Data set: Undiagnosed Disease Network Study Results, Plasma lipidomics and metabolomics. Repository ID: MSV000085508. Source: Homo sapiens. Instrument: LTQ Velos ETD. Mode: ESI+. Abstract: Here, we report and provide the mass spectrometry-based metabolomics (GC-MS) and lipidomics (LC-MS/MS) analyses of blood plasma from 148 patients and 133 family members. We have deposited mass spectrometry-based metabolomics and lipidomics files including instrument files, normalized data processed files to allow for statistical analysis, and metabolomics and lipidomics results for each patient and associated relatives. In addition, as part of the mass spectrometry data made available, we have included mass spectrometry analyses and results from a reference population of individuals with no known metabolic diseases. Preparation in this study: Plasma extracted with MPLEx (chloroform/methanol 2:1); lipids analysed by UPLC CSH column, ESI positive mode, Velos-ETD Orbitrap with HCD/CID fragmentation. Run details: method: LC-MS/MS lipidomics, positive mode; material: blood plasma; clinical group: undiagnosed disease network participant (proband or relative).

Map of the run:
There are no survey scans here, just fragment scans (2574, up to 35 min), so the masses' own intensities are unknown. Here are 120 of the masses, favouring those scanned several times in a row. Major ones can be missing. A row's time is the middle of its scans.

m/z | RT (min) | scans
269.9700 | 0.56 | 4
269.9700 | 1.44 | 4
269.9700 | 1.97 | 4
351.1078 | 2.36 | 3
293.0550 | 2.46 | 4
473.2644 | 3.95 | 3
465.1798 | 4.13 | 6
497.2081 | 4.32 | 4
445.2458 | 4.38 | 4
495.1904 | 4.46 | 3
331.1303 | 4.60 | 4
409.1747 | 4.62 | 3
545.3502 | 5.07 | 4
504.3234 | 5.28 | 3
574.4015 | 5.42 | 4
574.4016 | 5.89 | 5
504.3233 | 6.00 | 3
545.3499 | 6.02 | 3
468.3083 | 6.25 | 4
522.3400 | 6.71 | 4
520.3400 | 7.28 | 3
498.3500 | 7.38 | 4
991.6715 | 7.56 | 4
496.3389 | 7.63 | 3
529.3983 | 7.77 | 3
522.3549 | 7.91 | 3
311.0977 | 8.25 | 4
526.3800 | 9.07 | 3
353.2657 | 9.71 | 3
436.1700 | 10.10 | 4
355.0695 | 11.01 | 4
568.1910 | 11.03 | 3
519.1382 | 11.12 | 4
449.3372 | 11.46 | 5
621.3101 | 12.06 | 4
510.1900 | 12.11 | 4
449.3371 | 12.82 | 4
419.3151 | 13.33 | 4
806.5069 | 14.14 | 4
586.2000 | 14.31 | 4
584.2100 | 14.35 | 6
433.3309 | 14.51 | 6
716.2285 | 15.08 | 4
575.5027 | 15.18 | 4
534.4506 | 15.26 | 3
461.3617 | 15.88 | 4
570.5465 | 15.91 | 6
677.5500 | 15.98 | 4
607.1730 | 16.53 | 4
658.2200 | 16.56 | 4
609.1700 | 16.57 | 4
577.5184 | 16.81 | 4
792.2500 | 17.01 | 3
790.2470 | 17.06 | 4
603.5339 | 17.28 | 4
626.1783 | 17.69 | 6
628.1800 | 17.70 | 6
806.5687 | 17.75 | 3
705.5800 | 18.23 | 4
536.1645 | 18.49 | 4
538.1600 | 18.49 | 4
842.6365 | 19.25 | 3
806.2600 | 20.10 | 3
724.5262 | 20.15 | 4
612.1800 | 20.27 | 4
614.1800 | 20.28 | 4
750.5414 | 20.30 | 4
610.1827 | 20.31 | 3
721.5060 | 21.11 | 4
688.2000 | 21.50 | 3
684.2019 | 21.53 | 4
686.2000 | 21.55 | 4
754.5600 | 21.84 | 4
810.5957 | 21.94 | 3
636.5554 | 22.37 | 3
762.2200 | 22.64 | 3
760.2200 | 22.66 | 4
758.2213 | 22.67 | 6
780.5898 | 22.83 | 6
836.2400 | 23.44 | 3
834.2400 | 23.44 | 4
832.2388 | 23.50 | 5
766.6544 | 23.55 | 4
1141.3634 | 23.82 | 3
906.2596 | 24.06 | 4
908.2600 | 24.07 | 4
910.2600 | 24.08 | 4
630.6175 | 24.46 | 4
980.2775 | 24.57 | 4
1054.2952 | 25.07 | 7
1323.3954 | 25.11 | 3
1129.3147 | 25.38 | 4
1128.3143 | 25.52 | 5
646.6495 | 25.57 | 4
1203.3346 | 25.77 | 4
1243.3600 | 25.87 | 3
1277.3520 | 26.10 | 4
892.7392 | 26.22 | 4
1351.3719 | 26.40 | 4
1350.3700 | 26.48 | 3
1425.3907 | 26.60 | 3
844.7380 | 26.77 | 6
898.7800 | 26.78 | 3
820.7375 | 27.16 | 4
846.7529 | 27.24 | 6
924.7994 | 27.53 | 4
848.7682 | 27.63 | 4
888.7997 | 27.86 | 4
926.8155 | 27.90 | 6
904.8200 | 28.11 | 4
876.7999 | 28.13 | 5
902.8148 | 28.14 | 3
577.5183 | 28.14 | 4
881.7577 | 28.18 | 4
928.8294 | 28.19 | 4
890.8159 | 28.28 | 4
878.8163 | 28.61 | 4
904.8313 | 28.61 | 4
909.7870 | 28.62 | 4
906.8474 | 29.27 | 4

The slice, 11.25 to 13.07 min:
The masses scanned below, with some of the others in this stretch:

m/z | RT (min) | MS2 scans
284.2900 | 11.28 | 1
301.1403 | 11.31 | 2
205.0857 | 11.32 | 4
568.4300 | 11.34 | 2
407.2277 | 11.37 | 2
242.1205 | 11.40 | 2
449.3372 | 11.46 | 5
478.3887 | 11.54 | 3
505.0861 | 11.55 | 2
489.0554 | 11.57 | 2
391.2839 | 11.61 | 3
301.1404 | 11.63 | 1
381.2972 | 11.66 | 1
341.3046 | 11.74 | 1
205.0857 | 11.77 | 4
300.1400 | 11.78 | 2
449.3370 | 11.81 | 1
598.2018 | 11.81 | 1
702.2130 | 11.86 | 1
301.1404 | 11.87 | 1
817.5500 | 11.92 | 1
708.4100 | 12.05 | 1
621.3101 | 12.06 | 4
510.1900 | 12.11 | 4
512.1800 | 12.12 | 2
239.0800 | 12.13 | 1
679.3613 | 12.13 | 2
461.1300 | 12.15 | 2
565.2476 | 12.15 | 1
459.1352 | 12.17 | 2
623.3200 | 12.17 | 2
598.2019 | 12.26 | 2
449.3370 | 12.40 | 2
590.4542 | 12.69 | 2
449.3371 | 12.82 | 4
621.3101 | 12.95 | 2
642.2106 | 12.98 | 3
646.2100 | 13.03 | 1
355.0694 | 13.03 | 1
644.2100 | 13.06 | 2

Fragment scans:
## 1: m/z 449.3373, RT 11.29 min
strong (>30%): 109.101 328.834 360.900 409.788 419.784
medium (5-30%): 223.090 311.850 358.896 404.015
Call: Ion formula probably C26H45N2O4+. This scan alone may not settle the call.

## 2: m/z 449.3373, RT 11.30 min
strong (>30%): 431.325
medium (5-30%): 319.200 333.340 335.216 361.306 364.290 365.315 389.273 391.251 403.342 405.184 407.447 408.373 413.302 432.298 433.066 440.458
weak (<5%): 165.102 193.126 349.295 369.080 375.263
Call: Ion formula probably C26H45N2O4+.

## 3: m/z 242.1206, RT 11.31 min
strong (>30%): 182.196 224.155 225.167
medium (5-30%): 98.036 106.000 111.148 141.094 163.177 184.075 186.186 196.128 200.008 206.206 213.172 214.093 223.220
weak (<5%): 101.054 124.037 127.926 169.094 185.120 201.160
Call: Ion formula probably C12H20NO2S+. This scan alone may not settle the call. Much of the strong signal is not assigned to this ion.

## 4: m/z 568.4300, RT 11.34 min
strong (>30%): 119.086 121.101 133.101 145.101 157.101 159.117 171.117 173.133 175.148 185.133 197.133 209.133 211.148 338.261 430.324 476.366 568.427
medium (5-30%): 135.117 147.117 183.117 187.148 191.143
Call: Fragments with one fitting formula: 173.133 C13H17+, 171.117 C13H15+, 159.117 C12H15+, 157.101 C12H13+, 147.117 C11H15+, 145.101 C11H13+, 135.117 C10H15+, 133.101 C10H13+, 121.101 C9H13+, 119.086 C9H11+. No confident formula. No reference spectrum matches.

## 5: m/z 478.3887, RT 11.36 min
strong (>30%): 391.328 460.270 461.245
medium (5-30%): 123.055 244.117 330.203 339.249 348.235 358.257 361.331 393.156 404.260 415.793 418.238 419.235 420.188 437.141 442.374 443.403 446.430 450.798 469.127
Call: Ion formula probably C29H52NO4+. This scan alone may not settle the call. Much of the strong signal is not assigned to this ion.

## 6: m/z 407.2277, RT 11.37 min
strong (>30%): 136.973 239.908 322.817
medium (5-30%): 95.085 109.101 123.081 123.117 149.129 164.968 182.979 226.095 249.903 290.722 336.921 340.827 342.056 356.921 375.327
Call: C20H39O4S2+; most likely C20H38O4S2 as [M+H]+. No structure assigned.

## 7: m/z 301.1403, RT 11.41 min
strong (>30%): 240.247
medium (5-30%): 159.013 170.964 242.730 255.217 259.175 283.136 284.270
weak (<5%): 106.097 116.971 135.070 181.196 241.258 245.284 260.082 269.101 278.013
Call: Ion formula C16H22NaO4+; adduct and structure open. Another ion of the same compound would help confirm this. Much of the strong signal is not assigned to this ion.

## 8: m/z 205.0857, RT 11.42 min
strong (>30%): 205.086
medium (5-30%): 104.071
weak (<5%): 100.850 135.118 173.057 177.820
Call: Ion formula probably C12H13O3+. This scan alone may not settle the call.

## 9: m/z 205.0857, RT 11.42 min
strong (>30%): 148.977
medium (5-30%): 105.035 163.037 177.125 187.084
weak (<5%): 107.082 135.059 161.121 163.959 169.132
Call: Ion formula probably C12H13O3+. This scan alone may not settle the call. Much of the strong signal is not assigned to this ion.

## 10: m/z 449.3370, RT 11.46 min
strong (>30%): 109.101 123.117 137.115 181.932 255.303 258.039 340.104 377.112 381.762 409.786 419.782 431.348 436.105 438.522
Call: Ion formula probably C26H45N2O4+. This scan alone may not settle the call.

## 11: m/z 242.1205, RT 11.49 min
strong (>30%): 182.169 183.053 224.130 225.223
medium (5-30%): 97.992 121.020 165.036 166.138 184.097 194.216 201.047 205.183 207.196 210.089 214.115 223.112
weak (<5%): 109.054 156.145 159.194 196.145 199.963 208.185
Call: Ion formula probably C12H20NO2S+. This scan alone may not settle the call. Much of the strong signal is not assigned to this ion.

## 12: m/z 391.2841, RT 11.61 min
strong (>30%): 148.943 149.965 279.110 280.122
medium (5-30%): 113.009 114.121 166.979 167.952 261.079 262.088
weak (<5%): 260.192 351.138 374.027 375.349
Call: Ion formula probably C24H39O4+. This scan alone may not settle the call. Much of the strong signal is not assigned to this ion.

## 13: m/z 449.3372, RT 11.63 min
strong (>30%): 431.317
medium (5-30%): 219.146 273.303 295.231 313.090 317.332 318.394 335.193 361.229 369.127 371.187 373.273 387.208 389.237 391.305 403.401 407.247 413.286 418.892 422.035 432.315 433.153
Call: Ion formula probably C26H45N2O4+. This scan alone may not settle the call. Much of the strong signal is not assigned to this ion.

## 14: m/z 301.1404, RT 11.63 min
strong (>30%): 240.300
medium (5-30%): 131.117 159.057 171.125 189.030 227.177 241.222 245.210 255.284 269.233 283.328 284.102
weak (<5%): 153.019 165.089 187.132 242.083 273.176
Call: Ion formula probably C16H22NaO4+. This scan alone may not settle the call. Much of the strong signal is not assigned to this ion.

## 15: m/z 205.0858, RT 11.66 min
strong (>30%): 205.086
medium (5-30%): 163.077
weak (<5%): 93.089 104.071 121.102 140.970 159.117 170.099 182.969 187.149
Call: Ion formula probably C12H13O3+. This scan alone may not settle the call.

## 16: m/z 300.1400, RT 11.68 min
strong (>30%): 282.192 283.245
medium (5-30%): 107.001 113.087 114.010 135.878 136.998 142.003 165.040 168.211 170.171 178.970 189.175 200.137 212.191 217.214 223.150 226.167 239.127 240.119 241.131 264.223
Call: Ion formula probably C10H18N7O4+. This scan alone may not settle the call. Much of the strong signal is not assigned to this ion.

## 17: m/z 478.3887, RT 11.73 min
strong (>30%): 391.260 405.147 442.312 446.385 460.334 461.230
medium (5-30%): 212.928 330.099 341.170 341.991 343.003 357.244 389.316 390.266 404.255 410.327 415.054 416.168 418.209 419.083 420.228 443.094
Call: Ion formula probably C29H52NO4+. This scan alone may not settle the call. Much of the strong signal is not assigned to this ion.

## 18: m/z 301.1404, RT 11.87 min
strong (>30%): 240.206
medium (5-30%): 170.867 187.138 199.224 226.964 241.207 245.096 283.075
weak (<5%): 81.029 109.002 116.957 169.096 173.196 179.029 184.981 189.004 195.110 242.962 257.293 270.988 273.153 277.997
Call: Ion formula C16H22NaO4+; adduct and structure open. This scan alone may not settle the call. Much of the strong signal is not assigned to this ion.

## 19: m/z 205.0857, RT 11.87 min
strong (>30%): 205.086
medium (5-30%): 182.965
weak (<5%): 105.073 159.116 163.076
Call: Ion formula probably C12H13O3+. This scan alone may not settle the call.

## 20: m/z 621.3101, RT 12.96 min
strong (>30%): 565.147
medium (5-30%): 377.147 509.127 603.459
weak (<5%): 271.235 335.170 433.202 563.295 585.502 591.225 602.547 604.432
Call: Ion formula C33H51O7P2+; adduct and structure open. This scan alone may not settle the call. Much of the strong signal is not assigned to this ion.

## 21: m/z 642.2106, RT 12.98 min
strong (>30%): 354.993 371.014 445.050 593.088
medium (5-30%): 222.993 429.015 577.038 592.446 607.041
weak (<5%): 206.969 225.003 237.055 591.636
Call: Reads as siloxane background ion. This scan alone may not settle the call.

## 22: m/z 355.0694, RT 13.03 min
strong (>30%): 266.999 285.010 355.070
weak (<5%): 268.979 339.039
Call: Reads as siloxane background ion.

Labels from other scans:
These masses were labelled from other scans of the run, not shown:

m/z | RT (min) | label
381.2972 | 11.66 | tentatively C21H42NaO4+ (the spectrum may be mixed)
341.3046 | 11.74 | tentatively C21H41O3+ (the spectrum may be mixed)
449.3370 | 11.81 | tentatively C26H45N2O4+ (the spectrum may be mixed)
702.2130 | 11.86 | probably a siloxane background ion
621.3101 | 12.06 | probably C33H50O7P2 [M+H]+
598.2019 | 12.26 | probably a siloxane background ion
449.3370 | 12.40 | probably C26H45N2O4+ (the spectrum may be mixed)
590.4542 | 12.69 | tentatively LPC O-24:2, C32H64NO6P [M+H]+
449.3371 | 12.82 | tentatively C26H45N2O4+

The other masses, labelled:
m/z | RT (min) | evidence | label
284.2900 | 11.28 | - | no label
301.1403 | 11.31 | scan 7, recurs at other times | probably C16H22NaO4+ (the spectrum may be mixed) (perhaps background, or a peak's tail)
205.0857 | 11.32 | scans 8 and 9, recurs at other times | tentatively C12H13O3+ (perhaps background, or a peak's tail)
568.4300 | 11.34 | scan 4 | no label
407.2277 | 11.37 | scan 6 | probably C20H38O4S2 [M+H]+
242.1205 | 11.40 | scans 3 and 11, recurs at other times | tentatively C12H20NO2S+ (the spectrum may be mixed) (perhaps background, or a peak's tail)
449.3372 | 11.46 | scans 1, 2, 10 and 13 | tentatively C26H45N2O4+
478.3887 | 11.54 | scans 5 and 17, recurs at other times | tentatively C29H52NO4+ (the spectrum may be mixed) (perhaps background, or a peak's tail)
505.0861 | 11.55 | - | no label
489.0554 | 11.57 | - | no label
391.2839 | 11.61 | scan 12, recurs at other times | tentatively C24H39O4+ (the spectrum may be mixed) (perhaps background, or a peak's tail)
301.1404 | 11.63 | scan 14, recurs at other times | tentatively C16H22NaO4+ (the spectrum may be mixed) (perhaps background, or a peak's tail)
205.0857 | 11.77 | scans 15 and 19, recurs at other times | tentatively C12H13O3+ (perhaps background, or a peak's tail)
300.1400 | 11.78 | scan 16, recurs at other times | tentatively C10H18N7O4+ (the spectrum may be mixed) (perhaps background, or a peak's tail)
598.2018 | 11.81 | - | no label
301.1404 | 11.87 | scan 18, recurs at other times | probably C16H22NaO4+ (the spectrum may be mixed) (perhaps background, or a peak's tail)
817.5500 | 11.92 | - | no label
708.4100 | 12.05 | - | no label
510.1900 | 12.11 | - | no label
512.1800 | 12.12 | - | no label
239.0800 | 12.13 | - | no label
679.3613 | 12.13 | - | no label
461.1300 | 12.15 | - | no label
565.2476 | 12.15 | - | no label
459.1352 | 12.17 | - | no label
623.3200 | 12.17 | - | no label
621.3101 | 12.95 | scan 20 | probably C33H51O7P2+ (the spectrum may be mixed)
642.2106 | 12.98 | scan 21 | probably a siloxane background ion
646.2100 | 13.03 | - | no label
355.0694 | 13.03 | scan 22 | probably a siloxane background ion
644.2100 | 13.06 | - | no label